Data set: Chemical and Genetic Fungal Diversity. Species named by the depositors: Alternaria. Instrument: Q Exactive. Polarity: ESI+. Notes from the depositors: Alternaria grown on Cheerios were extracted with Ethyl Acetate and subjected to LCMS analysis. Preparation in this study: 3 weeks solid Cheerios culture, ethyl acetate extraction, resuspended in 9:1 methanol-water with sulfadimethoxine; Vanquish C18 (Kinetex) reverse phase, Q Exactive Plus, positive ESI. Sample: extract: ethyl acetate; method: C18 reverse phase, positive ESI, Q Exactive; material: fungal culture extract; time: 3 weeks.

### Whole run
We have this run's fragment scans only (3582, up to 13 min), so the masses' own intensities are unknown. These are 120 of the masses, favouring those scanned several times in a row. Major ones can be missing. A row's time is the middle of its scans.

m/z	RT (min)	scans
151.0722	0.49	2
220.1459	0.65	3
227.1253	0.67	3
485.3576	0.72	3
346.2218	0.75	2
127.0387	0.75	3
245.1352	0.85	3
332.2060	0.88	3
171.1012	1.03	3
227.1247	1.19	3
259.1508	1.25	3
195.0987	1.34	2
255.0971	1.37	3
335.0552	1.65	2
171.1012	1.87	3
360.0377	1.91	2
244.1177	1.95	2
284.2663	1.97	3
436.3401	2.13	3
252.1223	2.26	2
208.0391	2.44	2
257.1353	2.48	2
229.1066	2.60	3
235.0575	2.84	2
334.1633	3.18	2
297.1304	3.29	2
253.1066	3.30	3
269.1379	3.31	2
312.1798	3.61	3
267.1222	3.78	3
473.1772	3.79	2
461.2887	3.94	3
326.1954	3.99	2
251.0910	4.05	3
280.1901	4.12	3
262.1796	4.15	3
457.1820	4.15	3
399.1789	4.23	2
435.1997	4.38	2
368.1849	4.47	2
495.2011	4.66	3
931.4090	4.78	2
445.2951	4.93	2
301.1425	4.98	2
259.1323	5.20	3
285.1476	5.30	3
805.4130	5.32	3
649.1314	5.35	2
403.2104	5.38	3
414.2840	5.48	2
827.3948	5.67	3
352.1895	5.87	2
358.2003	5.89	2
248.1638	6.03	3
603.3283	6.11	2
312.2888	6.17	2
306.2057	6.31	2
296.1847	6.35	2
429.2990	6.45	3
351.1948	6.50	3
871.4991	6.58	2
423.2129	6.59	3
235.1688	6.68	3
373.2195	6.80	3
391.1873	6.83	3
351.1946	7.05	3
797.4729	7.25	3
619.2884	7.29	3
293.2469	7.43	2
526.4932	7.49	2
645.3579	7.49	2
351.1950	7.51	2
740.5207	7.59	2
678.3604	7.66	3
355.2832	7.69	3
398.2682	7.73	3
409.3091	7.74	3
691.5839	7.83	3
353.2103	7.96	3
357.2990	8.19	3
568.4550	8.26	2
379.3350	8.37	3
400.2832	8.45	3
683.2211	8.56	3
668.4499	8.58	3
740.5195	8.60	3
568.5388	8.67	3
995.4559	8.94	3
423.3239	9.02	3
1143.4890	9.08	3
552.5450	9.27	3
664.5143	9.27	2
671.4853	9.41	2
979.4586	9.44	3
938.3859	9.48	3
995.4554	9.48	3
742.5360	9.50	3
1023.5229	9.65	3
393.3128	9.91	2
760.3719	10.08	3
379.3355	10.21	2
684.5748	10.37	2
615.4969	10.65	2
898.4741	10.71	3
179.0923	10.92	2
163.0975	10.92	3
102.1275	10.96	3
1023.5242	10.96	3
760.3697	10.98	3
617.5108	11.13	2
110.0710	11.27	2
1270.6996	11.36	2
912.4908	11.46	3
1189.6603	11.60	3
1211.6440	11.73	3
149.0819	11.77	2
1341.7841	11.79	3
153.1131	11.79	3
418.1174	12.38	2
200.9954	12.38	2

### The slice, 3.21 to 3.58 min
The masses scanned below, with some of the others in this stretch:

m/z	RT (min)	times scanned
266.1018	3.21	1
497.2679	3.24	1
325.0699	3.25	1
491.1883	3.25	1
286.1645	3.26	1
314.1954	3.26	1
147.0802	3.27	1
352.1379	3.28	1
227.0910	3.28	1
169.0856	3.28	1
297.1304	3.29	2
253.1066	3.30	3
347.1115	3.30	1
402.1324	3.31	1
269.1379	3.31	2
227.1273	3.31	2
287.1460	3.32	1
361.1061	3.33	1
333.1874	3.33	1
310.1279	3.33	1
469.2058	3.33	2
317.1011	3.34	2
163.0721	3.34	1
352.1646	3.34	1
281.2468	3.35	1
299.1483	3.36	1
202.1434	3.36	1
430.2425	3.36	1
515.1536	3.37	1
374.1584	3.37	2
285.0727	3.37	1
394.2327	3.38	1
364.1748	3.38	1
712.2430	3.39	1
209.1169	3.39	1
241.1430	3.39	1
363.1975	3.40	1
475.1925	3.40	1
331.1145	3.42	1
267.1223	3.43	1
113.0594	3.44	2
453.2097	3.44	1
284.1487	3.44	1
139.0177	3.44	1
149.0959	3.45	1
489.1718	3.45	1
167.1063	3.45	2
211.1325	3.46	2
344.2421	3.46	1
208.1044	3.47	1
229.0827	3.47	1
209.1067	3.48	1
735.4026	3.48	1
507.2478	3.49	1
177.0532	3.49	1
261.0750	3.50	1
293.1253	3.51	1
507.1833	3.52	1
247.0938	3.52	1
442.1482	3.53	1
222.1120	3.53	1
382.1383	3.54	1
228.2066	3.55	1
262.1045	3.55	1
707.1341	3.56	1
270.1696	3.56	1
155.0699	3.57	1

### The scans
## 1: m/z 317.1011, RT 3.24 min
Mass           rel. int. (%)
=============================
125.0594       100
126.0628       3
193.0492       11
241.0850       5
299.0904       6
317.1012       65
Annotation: The ion is C17H17O6+. Confidence 0.97.
Peak formulas, by exact mass: 125.0594 = C7H9O2+ (loss of C10H8O4); 193.0492 = C10H9O4+ (loss of C7H8O2); 241.0850 = C15H13O3+ (loss of C2H4O3); 299.0904 = C17H15O5+ (loss of H2O); 317.1012 = C17H17O6+ (precursor)

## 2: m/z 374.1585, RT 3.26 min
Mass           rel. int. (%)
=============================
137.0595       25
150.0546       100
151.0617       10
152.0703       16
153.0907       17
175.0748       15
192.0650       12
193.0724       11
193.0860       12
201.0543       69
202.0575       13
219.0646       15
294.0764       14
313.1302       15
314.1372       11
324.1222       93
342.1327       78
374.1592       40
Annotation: The ion is C20H24NO6+. Confidence 0.99.
Peak formulas, by exact mass: 137.0595 = C8H9O2+; 150.0546 = C8H8NO2+; 151.0617 = C8H9NO2+•; 152.0703 = C8H10NO2+; 153.0907 = C9H13O2+; 175.0748 = C11H11O2+ (loss of C9H13NO4); 192.0650 = C10H10NO3+ (loss of C10H14O3); 193.0724 = C10H11NO3+•; 193.0860 = C11H13O3+ (loss of C9H11NO3); 201.0543 = C12H9O3+ (loss of C8H15NO3); 219.0646 = C12H11O4+ (loss of C8H13NO2); 294.0764 = C17H12NO4+; 313.1302 = C18H19NO4+•; 314.1372 = C18H20NO4+ (loss of C2H4O2); 324.1222 = C19H18NO4+; 342.1327 = C19H20NO5+ (loss of CH4O); 374.1592 = C20H24NO6+ (precursor)

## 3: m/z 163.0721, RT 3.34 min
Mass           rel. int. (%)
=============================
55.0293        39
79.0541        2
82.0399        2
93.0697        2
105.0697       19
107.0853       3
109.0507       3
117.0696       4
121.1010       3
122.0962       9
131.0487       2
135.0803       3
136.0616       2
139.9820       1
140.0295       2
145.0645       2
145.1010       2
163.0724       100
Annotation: Small ions: 109.0507 C4H5N4+, 107.0853 C8H11+, 93.0697 C7H9+, 82.0399 C3H4N3+, 55.0293 C2H3N2+.

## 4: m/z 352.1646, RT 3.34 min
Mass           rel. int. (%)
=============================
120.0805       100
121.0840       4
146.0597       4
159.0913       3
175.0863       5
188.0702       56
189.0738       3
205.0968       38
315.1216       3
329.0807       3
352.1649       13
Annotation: Level 2: H-phe-trp-oh | C20H21N3O3 | [M+H]+ | NC(Cc1ccccc1)C(=O)NC(Cc1c[nH]c2ccccc12)C(=O)O.
Peak formulas, by exact mass: 120.0805 = C8H10N+ phenylalanine immonium; 146.0597 = C9H8NO+; 159.0913 = C10H11N2+ tryptophan immonium; 175.0863 = C10H11N2O+ (loss of C10H11NO2); 188.0702 = C11H10NO2+ (piece *C(Cc1c[nH]c2ccccc12)C(=O)O); 205.0968 = C11H13N2O2+ (piece *NC(Cc1c[nH]c2ccccc12)C(=O)O); 352.1649 = C20H22N3O3+ (precursor)

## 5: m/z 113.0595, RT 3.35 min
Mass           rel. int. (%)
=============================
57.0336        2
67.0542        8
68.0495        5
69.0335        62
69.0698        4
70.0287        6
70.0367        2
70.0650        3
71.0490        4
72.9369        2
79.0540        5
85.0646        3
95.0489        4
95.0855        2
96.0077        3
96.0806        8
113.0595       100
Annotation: [M+H-H2O]+ of C6H10O3; best candidate, uncertain: (Hydroxyethyl)methacrylate, C=C(C)C(=O)OCCO. Confidence 0.66.
Peak formulas, by exact mass: 67.0542 = C5H7+ (loss of CH2O2); 69.0335 = C4H5O+ (loss of C2H4O); 69.0698 = C5H9+ (loss of CO2); 71.0490 = C4H7O+ (loss of C2H2O); 85.0646 = C5H9O+ (loss of CO); 95.0489 = C6H7O+ (loss of H2O); 113.0595 = C6H9O2+ (precursor)
Chance of each structure for C6H10O3 [M+H-H2O]+: 66% (Hydroxyethyl)methacrylate, C=C(C)C(=O)OCCO; 34% other

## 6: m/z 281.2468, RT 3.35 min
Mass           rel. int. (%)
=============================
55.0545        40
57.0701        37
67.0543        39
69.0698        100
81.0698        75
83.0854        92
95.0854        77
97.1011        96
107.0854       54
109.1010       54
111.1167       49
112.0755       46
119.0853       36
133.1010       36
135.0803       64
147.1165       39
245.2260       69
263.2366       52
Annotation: The ion is C18H33O2+. Confidence 1.00. Likely class: Fatty Acyls.
Peak formulas, by exact mass: 55.0545 = C4H7+; 57.0701 = C4H9+; 67.0543 = C5H7+; 69.0698 = C5H9+; 81.0698 = C6H9+; 83.0854 = C6H11+ (loss of C12H22O2); 95.0854 = C7H11+ (loss of C11H22O2); 97.1011 = C7H13+ (loss of C11H20O2); 107.0854 = C8H11+ (loss of C10H22O2); 109.1010 = C8H13+ (loss of C10H20O2); 111.1167 = C8H15+ (loss of C10H18O2); 119.0853 = C9H11+; 133.1010 = C10H13+; 135.0803 = C9H11O+; 147.1165 = C11H15+; 245.2260 = C18H29+ (loss of 2 H2O); 263.2366 = C18H31O+ (loss of H2O)

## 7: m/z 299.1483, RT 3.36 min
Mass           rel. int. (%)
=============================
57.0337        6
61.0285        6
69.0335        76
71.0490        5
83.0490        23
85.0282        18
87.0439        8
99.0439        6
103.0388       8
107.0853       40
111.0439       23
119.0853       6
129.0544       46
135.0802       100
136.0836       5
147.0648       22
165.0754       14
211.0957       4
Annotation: Ion C15H23O6+, likely [M+H]+ of C15H22O6; structure open. Confidence 0.98.
Peak formulas, by exact mass: 57.0337 = C3H5O+; 61.0285 = C2H5O2+; 69.0335 = C4H5O+; 71.0490 = C4H7O+; 83.0490 = C5H7O+; 85.0282 = C4H5O2+; 87.0439 = C4H7O2+; 99.0439 = C5H7O2+; 103.0388 = C4H7O3+ (loss of C11H16O3); 107.0853 = C8H11+ (loss of C7H12O6); 111.0439 = C6H7O2+ (loss of C9H16O4); 119.0853 = C9H11+ (loss of C6H12O6); 129.0544 = C6H9O3+ (loss of C9H14O3); 135.0802 = C9H11O+ (loss of C6H12O5); 147.0648 = C6H11O4+ (loss of C9H12O2); 165.0754 = C6H13O5+ (loss of C9H10O); 211.0957 = C11H15O4+ (loss of C4H8O2)
Chance of each structure for C15H22O6 [M+H]+: 14% Cc1ccc(C2OCC(O)C(C(O)C(O)CO)O2)cc1C; 11% Cc1ccc(C2OC(CO)C(O)C(C(O)CO)O2)cc1C; 5% Cc1ccc(C2OCC(O)C(C(O)C(O)CO)O2)c(C)c1; 70% other

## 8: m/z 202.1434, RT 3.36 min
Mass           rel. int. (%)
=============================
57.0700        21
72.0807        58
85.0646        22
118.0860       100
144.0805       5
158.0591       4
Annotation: Ion C10H20NO3+, likely [M+H]+ of C10H19NO3; structure open. Confidence 0.97.
Peak formulas, by exact mass: 57.0700 = C4H9+ (loss of C6H11NO3); 72.0807 = C4H10N+ (loss of C6H10O3); 85.0646 = C5H9O+ (loss of C5H11NO2); 118.0860 = C5H12NO2+ (loss of C5H8O)
Chance of each structure for C10H19NO3 [M+H]+: 7% 3-methyl-2-(2-methylbutanoylamino)butanoic acid, CCC(C)C(=O)NC(C(=O)O)C(C)C (in silico); 4% CC(C)CC(=O)NC(C(=O)O)C(C)C; 89% other

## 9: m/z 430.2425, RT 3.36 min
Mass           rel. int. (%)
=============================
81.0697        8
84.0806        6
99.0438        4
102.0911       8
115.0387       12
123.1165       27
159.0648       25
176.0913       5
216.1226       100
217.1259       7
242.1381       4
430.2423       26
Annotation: Likely COC(=O)CCC(=O)OCCN1C(C)(C)CC(OC(=O)CCC(=O)OC)CC1(C)C (C21H35NO8, [M+H]+). Confidence 0.78.
Peak formulas, by exact mass: 81.0697 = C6H9+; 84.0806 = C5H10N+ tetrahydropyridinium (piperidine type); 99.0438 = C5H7O2+; 102.0911 = C5H12NO+; 115.0387 = C5H7O3+ (piece *C(=O)CCC(=O)OC); 123.1165 = C9H15+; 159.0648 = C7H11O4+ (piece *CCOC(=O)CCC(=O)OC); 176.0913 = C7H14NO4+; 216.1226 = C10H18NO4+; 242.1381 = C12H20NO4+ (loss of C9H16O4); 430.2423 = C21H36NO8+ (precursor)
Chance of each structure for C21H35NO8 [M+H]+: 78% COC(=O)CCC(=O)OCCN1C(C)(C)CC(OC(=O)CCC(=O)OC)CC1(C)C; 22% other

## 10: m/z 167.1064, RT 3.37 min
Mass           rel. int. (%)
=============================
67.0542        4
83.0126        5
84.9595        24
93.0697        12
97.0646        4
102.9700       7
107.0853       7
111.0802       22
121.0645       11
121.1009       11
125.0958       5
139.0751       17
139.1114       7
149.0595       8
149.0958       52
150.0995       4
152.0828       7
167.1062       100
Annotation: The ion is C10H15O2+. May be an in-source fragment. Confidence 0.99.
Peak formulas, by exact mass: 67.0542 = C5H7+ (loss of C5H8O2); 83.0126 = C4H3O2+ (loss of C6H12); 93.0697 = C7H9+ (loss of C3H6O2); 97.0646 = C6H9O+ (loss of C4H6O); 107.0853 = C8H11+ (loss of C2H4O2); 111.0802 = C7H11O+ (loss of C3H4O); 121.0645 = C8H9O+ (loss of C2H6O); 121.1009 = C9H13+ (loss of CH2O2); 125.0958 = C8H13O+ (loss of C2H2O); 139.0751 = C8H11O2+ (loss of C2H4); 139.1114 = C9H15O+ (loss of CO); 149.0958 = C10H13O+ (loss of H2O); 152.0828 = C9H12O2+•; 167.1062 = C10H15O2+ (precursor)

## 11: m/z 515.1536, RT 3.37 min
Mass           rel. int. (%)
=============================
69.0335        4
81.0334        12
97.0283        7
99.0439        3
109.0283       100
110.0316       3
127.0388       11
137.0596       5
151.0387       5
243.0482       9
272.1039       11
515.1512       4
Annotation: Small ions: 127.0388 C6H7O3+, 109.0283 C6H5O2+, 97.0283 C5H5O2+, 81.0334 C5H5O+.

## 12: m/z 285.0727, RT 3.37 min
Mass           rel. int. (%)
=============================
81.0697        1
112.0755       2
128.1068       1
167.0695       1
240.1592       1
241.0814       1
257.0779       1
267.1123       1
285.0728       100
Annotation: Ion formula probably C14H14NaO5+. May be an in-source fragment.

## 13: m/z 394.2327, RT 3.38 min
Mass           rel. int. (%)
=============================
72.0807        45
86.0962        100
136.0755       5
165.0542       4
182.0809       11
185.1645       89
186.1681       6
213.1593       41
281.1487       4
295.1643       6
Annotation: [M+H]+ of C20H31N3O5; a weak lead is Leu-Val-Tyr, CC(C)CC(N)C(=O)NC(C(=O)NC(Cc1ccc(O)cc1)C(=O)O)C(C)C or something close to it. Confidence 0.52. Likely class: Polypeptides.
Peak formulas, by exact mass: 72.0807 = C4H10N+; 86.0962 = C5H12N+; 136.0755 = C8H10NO+; 182.0809 = C9H12NO3+; 185.1645 = C10H21N2O+; 213.1593 = C11H21N2O2+ (loss of C9H11NO3); 295.1643 = C15H23N2O4+ (loss of C5H9NO)
Chance of each structure for C20H31N3O5 [M+H]+: 31% Leu-Val-Tyr, CC(C)CC(N)C(=O)NC(C(=O)NC(Cc1ccc(O)cc1)C(=O)O)C(C)C; 12% Ile-Val-Tyr, CCC(C)C(N)C(=O)NC(C(=O)NC(Cc1ccc(O)cc1)C(=O)O)C(C)C; 57% other

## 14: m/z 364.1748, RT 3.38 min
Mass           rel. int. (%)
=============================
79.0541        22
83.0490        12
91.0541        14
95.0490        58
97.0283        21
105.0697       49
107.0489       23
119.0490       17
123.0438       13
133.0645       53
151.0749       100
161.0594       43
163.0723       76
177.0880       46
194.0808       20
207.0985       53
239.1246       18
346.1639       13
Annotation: Ion formula probably C19H26NO6+. Confidence 0.78.
Peak formulas, by exact mass: 79.0541 = C6H7+; 83.0490 = C5H7O+; 91.0541 = C7H7+; 95.0490 = C6H7O+; 97.0283 = C5H5O2+; 105.0697 = C8H9+; 107.0489 = C7H7O+; 119.0490 = C8H7O+; 123.0438 = C7H7O2+; 133.0645 = C9H9O+; 151.0749 = C9H11O2+; 161.0594 = C10H9O2+; 194.0808 = C10H12NO3+ (loss of C9H14O3); 346.1639 = C19H24NO5+ (loss of H2O)

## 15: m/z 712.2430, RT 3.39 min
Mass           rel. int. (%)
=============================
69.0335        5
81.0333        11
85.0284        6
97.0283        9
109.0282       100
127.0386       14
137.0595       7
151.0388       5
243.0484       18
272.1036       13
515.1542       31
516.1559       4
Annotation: Ion formula probably C32H42NO17+. Confidence 0.58.
Peak formulas, by exact mass: 69.0335 = C4H5O+; 81.0333 = C5H5O+; 85.0284 = C4H5O2+; 97.0283 = C5H5O2+; 109.0282 = C6H5O2+; 127.0386 = C6H7O3+; 137.0595 = C8H9O2+; 151.0388 = C8H7O3+; 243.0484 = C10H11O7+; 272.1036 = C16H16O4+•; 515.1542 = C26H27O11+ (loss of C6H15NO6)
Chance of each structure for C32H38O17 [M+NH4]+: 34% COc1cc(C2C3C(=O)OCC4OC(CO)(OC5OC(CO)C(O)C(O)C5O)C(OC(=O)C3C2c2ccc(O)c(OC)c2)C4O)ccc1O; 7% Sucrose 1',4'-(4,4'-dihydroxy-3,3'-dimethoxy-b-truxinate), COc1cc(C2C3C(=O)OCC4(OC5OC(CO)C(O)C(O)C5O)OC(CO)C(OC(=O)C3C2c2ccc(O)c(OC)c2)C4O)ccc1O; 59% other

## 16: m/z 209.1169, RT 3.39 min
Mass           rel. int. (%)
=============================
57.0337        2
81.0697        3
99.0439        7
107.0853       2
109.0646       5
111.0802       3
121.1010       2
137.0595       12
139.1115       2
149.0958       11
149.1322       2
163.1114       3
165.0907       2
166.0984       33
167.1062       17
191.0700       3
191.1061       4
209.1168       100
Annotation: The ion is C12H17O3+. Confidence 1.00.
Peak formulas, by exact mass: 57.0337 = C3H5O+ (loss of C9H12O2); 81.0697 = C6H9+ (loss of C6H8O3); 99.0439 = C5H7O2+ (loss of C7H10O); 107.0853 = C8H11+ (loss of C4H6O3); 109.0646 = C7H9O+ (loss of C5H8O2); 111.0802 = C7H11O+ (loss of C5H6O2); 121.1010 = C9H13+ (loss of C3H4O3); 137.0595 = C8H9O2+ (loss of C4H8O); 139.1115 = C9H15O+ (loss of C3H2O2); 149.0958 = C10H13O+ (loss of C2H4O2); 163.1114 = C11H15O+ (loss of CH2O2); 165.0907 = C10H13O2+ (loss of C2H4O); 166.0984 = C10H14O2+•; 167.1062 = C10H15O2+ (loss of C2H2O); 191.1061 = C12H15O2+ (loss of H2O); 209.1168 = C12H17O3+ (precursor)

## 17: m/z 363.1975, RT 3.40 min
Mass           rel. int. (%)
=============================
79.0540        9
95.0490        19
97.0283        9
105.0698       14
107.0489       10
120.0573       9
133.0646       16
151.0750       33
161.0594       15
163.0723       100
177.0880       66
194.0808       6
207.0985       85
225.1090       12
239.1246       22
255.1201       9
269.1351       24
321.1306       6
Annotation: Ion C13H27N6O6+, likely [M+H]+ of C13H26N6O6; structure open. Confidence 0.89.
Peak formulas, by exact mass: 79.0540 = C6H7+; 95.0490 = C6H7O+; 97.0283 = C5H5O2+; 105.0698 = C8H9+; 107.0489 = C7H7O+; 133.0646 = C9H9O+; 151.0750 = C9H11O2+; 163.0723 = C6H7N6+; 177.0880 = C7H9N6+; 194.0808 = C10H12NO3+; 269.1351 = C10H17N6O3+
Chance of each structure for C13H26N6O6 [M+H]+: 46% COCN(CO)c1nc(N(CO)COC)nc(N(COC)COC)n1; 23% COCN(COC)c1nc(N(CO)CO)nc(N(COC)COC)n1; 31% other

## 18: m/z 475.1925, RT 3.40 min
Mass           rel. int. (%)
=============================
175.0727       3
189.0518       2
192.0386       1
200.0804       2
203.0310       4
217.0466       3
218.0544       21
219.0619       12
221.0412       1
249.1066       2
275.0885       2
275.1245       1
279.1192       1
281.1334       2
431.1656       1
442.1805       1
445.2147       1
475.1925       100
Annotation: Ion C23H32NaO9+, likely [M+Na]+ of C23H32O9; structure open. Confidence 0.97.
Peak formulas, by exact mass: 175.0727 = C9H12NaO2+; 189.0518 = C9H10NaO3+; 203.0310 = C9H8NaO4+; 217.0466 = C10H10NaO4+; 218.0544 = C10H11NaO4+•; 219.0619 = C10H12NaO4+; 221.0412 = C9H10NaO5+; 275.0885 = C13H16NaO5+; 275.1245 = C14H20NaO4+; 279.1192 = C13H20NaO5+ (loss of C10H12O4); 431.1656 = C21H28NaO8+ (loss of C2H4O); 475.1925 = C23H32NaO9+ (precursor)

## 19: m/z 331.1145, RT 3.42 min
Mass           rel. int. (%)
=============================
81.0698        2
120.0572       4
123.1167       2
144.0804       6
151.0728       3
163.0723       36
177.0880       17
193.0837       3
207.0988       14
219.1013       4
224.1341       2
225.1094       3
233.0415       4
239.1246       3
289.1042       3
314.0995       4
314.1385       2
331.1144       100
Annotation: Ion C16H20NaO6+, likely [M+Na]+ of C16H20O6; structure open. Confidence 0.82.
Peak formulas, by exact mass: 81.0698 = C6H9+; 120.0572 = C8H8O+•; 123.1167 = C9H15+; 151.0728 = C7H12NaO2+ (loss of C9H8O4); 163.0723 = C8H12NaO2+ (loss of C8H8O4); 177.0880 = C9H14NaO2+ (loss of C7H6O4); 193.0837 = C9H14NaO3+ (loss of C7H6O3); 207.0988 = C10H16NaO3+ (loss of C6H4O3); 219.1013 = C13H15O3+ (loss of C3H5NaO3); 233.0415 = C10H10NaO5+ (loss of C6H10O); 289.1042 = C14H18NaO5+ (loss of C2H2O); 331.1144 = C16H20NaO6+ (precursor)
Chance of each structure for C16H20O6 [M+Na]+: 18% 11-Hydroxycurvularin, CC1CCCC(O)CC(=O)c2c(O)cc(O)cc2CC(=O)O1; 3% Curvulone C, CC1CCCC(CC(=O)c2c(O)cc(O)cc2CC(=O)O)O1; 79% other

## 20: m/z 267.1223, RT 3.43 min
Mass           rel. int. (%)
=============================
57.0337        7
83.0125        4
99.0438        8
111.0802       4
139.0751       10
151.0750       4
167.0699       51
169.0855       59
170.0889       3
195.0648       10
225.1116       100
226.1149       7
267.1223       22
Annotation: The ion is C14H19O5+. Confidence 1.00.
Peak formulas, by exact mass: 57.0337 = C3H5O+; 83.0125 = C4H3O2+ (loss of C10H16O3); 99.0438 = C5H7O2+ (loss of C9H12O3); 111.0802 = C7H11O+ (loss of C7H8O4); 139.0751 = C8H11O2+ (loss of C6H8O3); 151.0750 = C9H11O2+ (loss of C5H8O3); 167.0699 = C9H11O3+ (loss of C5H8O2); 169.0855 = C9H13O3+ (loss of C5H6O2); 195.0648 = C10H11O4+ (loss of C4H8O); 225.1116 = C12H17O4+ (loss of C2H2O); 267.1223 = C14H19O5+ (precursor)

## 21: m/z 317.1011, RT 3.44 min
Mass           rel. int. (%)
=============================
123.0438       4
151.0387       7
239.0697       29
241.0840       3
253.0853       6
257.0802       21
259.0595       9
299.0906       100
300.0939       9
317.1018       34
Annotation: Ion C17H17O6+, likely [M+H]+ of C17H16O6; structure open. Confidence 0.95.
Peak formulas, by exact mass: 151.0387 = C8H7O3+ (loss of C9H10O3); 239.0697 = C15H11O3+ (loss of C2H6O3); 253.0853 = C16H13O3+ (loss of CH2O2 + H2O); 257.0802 = C15H13O4+ (loss of C2H4O2); 259.0595 = C14H11O5+ (loss of C3H6O); 299.0906 = C17H15O5+ (loss of H2O); 317.1018 = C17H17O6+ (precursor)
Chance of each structure for C17H16O6 [M+H]+: 13% COc1cc(O)c2c(O)c3c(cc2c1)CC(CC(C)=O)OC3=O; 3% CC1(O)CC(=O)c2c(Cc3cc(O)cc(O)c3)cc(O)cc2O1; 84% other

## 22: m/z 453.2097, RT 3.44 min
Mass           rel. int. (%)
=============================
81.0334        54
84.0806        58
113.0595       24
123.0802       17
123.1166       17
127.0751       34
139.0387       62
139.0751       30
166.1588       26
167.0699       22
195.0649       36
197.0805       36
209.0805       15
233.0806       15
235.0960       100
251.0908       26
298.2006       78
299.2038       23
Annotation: Appears at about the same time as scan 18, and together they fit one molecule, C23H32O9, as [M+Na]+ there and [M+H]+ here. Without that clue: Small ions: 166.1588 C11H20N+, 139.0387 C7H7O3+, 127.0751 C7H11O2+, 123.1166 C9H15+, 123.0802 C8H11O+, 113.0595 C6H9O2+, 84.0806 C5H10N+, 81.0334 C5H5O+. Possible markers: 84.0806 (lysine or pipecolate immonium).

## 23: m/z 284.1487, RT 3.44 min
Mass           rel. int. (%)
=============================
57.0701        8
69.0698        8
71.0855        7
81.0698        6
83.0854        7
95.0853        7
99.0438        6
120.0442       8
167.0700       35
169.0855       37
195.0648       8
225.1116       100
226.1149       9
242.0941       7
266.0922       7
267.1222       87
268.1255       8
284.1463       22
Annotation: Ion formula probably C14H22NO5+. Confidence 0.82.
Peak formulas, by exact mass: 57.0701 = C4H9+; 69.0698 = C5H9+; 71.0855 = C5H11+; 81.0698 = C6H9+; 83.0854 = C6H11+; 95.0853 = C7H11+ (loss of C7H11NO5); 99.0438 = C5H7O2+ (loss of C9H15NO3); 120.0442 = C7H6NO+ (loss of C7H16O4); 167.0700 = C9H11O3+ (loss of C5H11NO2); 169.0855 = C9H13O3+ (loss of C5H9NO2); 195.0648 = C10H11O4+ (loss of C4H11NO); 225.1116 = C12H17O4+ (loss of C2H5NO); 267.1222 = C14H19O5+ (loss of NH3); 284.1463 = C14H22NO5+ (precursor)

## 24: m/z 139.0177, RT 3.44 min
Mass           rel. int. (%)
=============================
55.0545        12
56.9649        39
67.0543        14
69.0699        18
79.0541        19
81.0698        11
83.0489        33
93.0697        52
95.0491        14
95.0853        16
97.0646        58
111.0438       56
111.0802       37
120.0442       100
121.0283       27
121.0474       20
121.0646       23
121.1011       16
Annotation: Small ions: 55.0545 C4H7+.

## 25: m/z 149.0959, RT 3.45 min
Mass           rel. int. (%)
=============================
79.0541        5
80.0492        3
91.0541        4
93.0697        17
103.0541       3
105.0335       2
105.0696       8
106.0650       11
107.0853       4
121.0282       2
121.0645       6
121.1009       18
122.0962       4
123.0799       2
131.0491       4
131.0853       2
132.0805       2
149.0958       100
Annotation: The ion is C10H13O+. May be an in-source fragment. Confidence 1.00.
Peak formulas, by exact mass: 79.0541 = C6H7+ (loss of C4H6O); 91.0541 = C7H7+ (loss of C3H6O); 93.0697 = C7H9+ (loss of C3H4O); 103.0541 = C8H7+ (loss of C2H6O); 105.0335 = C7H5O+ (loss of C3H8); 105.0696 = C8H9+ (loss of C2H4O); 107.0853 = C8H11+ (loss of C2H2O); 121.0645 = C8H9O+ (loss of C2H4); 121.1009 = C9H13+ (loss of CO); 123.0799 = C8H11O+ (loss of C2H2); 131.0853 = C10H11+ (loss of H2O); 149.0958 = C10H13O+ (precursor)

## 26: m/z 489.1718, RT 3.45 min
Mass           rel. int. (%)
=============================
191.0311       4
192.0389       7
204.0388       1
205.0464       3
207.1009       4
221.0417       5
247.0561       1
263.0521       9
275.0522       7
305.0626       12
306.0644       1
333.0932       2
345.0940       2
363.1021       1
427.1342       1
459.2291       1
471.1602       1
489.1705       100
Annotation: Ion C23H30NaO10+, likely [M+Na]+ of C23H30O10; structure open. Confidence 0.99.
Peak formulas, by exact mass: 191.0311 = C8H8NaO4+; 192.0389 = C8H9NaO4+•; 205.0464 = C9H10NaO4+; 207.1009 = C12H15O3+; 221.0417 = C9H10NaO5+; 263.0521 = C11H12NaO6+; 275.0522 = C12H12NaO6+; 305.0626 = C13H14NaO7+ (loss of C10H16O3); 333.0932 = C15H18NaO7+ (loss of C8H12O3); 345.0940 = C16H18NaO7+ (loss of C7H12O3); 427.1342 = C21H24NaO8+ (loss of C2H6O2); 471.1602 = C23H28NaO9+ (loss of H2O); 489.1705 = C23H30NaO10+ (precursor)

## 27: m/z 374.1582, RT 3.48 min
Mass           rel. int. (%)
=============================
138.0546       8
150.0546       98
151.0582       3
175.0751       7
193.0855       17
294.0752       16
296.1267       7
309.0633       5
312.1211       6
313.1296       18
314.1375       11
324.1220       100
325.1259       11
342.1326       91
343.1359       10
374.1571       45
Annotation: Ion C20H24NO6+, likely [M+H]+ of C20H23NO6; structure open. Confidence 0.96.
Peak formulas, by exact mass: 138.0546 = C7H8NO2+; 150.0546 = C8H8NO2+; 175.0751 = C11H11O2+ (loss of C9H13NO4); 193.0855 = C11H13O3+ (loss of C9H11NO3); 294.0752 = C17H12NO4+; 296.1267 = C18H18NO3+ (loss of C2H6O3); 312.1211 = C18H18NO4+ (loss of C2H6O2); 313.1296 = C18H19NO4+•; 314.1375 = C18H20NO4+ (loss of C2H4O2); 324.1220 = C19H18NO4+; 342.1326 = C19H20NO5+ (loss of CH4O); 374.1571 = C20H24NO6+ (precursor)

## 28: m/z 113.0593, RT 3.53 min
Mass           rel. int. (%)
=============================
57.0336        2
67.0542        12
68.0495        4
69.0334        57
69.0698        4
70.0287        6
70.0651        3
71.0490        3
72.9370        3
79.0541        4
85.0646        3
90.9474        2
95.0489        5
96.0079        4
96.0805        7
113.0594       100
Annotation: The ion is C6H9O2+. Confidence 1.00.
Peak formulas, by exact mass: 67.0542 = C5H7+ (loss of CH2O2); 69.0334 = C4H5O+ (loss of C2H4O); 69.0698 = C5H9+ (loss of CO2); 71.0490 = C4H7O+ (loss of C2H2O); 85.0646 = C5H9O+ (loss of CO); 95.0489 = C6H7O+ (loss of H2O); 113.0594 = C6H9O2+ (precursor)
Chance of each structure for C6H10O3 [M+H-H2O]+: 14% (Hydroxyethyl)methacrylate, C=C(C)C(=O)OCCO; 86% other

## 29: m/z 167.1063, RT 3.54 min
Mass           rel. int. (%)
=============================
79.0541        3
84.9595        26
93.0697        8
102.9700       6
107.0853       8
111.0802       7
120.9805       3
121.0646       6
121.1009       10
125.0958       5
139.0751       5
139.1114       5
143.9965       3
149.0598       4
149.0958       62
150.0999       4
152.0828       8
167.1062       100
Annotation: The ion is C10H15O2+. Confidence 1.00.
Peak formulas, by exact mass: 79.0541 = C6H7+ (loss of C4H8O2); 93.0697 = C7H9+ (loss of C3H6O2); 107.0853 = C8H11+ (loss of C2H4O2); 111.0802 = C7H11O+ (loss of C3H4O); 121.0646 = C8H9O+ (loss of C2H6O); 121.1009 = C9H13+ (loss of CH2O2); 125.0958 = C8H13O+ (loss of C2H2O); 139.0751 = C8H11O2+ (loss of C2H4); 139.1114 = C9H15O+ (loss of CO); 149.0958 = C10H13O+ (loss of H2O); 152.0828 = C9H12O2+•; 167.1062 = C10H15O2+ (precursor)

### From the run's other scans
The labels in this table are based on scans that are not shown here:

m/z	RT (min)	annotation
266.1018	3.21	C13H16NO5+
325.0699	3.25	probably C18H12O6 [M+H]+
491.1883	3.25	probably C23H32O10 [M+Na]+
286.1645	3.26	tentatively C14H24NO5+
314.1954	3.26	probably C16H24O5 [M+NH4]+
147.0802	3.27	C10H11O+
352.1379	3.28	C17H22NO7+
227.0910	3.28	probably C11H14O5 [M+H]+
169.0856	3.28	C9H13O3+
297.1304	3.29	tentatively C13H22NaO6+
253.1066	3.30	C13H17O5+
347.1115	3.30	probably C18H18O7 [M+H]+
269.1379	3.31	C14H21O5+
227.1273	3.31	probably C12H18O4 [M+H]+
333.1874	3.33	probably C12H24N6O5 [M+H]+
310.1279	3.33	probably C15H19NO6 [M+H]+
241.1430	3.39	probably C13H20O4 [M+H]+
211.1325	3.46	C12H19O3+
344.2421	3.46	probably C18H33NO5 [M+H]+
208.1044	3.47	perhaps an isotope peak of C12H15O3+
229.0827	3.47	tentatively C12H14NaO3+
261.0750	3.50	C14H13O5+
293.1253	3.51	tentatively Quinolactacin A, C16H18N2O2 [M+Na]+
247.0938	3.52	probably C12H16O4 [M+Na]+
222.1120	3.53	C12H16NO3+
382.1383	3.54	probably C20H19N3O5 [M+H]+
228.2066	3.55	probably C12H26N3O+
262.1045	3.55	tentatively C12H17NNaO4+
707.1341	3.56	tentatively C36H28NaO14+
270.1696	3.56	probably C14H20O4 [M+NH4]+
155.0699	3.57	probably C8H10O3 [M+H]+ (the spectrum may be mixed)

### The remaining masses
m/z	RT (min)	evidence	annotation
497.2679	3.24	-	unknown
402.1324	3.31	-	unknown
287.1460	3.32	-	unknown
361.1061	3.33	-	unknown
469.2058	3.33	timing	probably [M+H]+ of the molecule that gives 491.1883 (C23H32O10)
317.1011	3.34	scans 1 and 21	probably C17H16O6 [M+H]+
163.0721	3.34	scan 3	unknown
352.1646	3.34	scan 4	putatively H-phe-trp-oh, C20H21N3O3 [M+H]+
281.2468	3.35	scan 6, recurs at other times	C18H33O2+ (perhaps background, or a peak's tail)
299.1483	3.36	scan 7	probably C15H22O6 [M+H]+
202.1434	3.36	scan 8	probably C10H19NO3 [M+H]+
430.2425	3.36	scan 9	likely COC(=O)CCC(=O)OCCN1C(C)(C)CC(OC(=O)CCC(=O)OC)CC1(C)C, C21H35NO8 [M+H]+, usually a lab contaminant
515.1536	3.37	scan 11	unknown
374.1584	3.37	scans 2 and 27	probably C20H23NO6 [M+H]+
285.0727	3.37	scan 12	tentatively C14H14NaO5+
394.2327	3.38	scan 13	tentatively Leu-Val-Tyr or an isomer, C20H31N3O5 [M+H]+
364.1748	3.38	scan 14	tentatively C19H26NO6+
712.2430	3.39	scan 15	tentatively C32H42NO17+
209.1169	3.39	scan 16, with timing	probably [M+H-H2O]+ of the molecule that gives 227.1273 (C12H18O4)
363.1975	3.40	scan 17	probably C13H26N6O6 [M+H]+
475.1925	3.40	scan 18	probably C23H32O9 [M+Na]+
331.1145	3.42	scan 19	probably C16H20O6 [M+Na]+
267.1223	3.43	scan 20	C14H19O5+
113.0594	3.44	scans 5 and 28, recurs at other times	tentatively (Hydroxyethyl)methacrylate, C6H10O3 [M+H-H2O]+, usually a lab contaminant (perhaps background, or a peak's tail)
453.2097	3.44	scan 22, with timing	probably [M+H]+ of the molecule that gives 475.1925 (C23H32O9)
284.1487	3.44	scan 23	tentatively C14H22NO5+
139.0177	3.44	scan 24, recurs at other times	unknown (perhaps background, or a peak's tail)
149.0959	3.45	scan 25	C10H13O+
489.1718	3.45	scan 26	probably C23H30O10 [M+Na]+
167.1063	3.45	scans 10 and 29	C10H15O2+
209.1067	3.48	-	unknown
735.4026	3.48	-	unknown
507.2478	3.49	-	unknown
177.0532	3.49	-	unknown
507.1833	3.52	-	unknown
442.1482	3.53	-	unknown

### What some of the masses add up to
- At 3.25 min, 2 masses probably come from one molecule, C23H32O10: 491.1883 [M+Na]+ and 469.2058 [M+H]+.
- At 3.31 min, 2 masses probably come from one molecule, C12H18O4: 227.1273 [M+H]+ and 209.1169 [M+H-H2O]+.
- At 3.40 min, 2 masses probably come from one molecule, C23H32O9: 475.1925 [M+Na]+ and 453.2097 [M+H]+.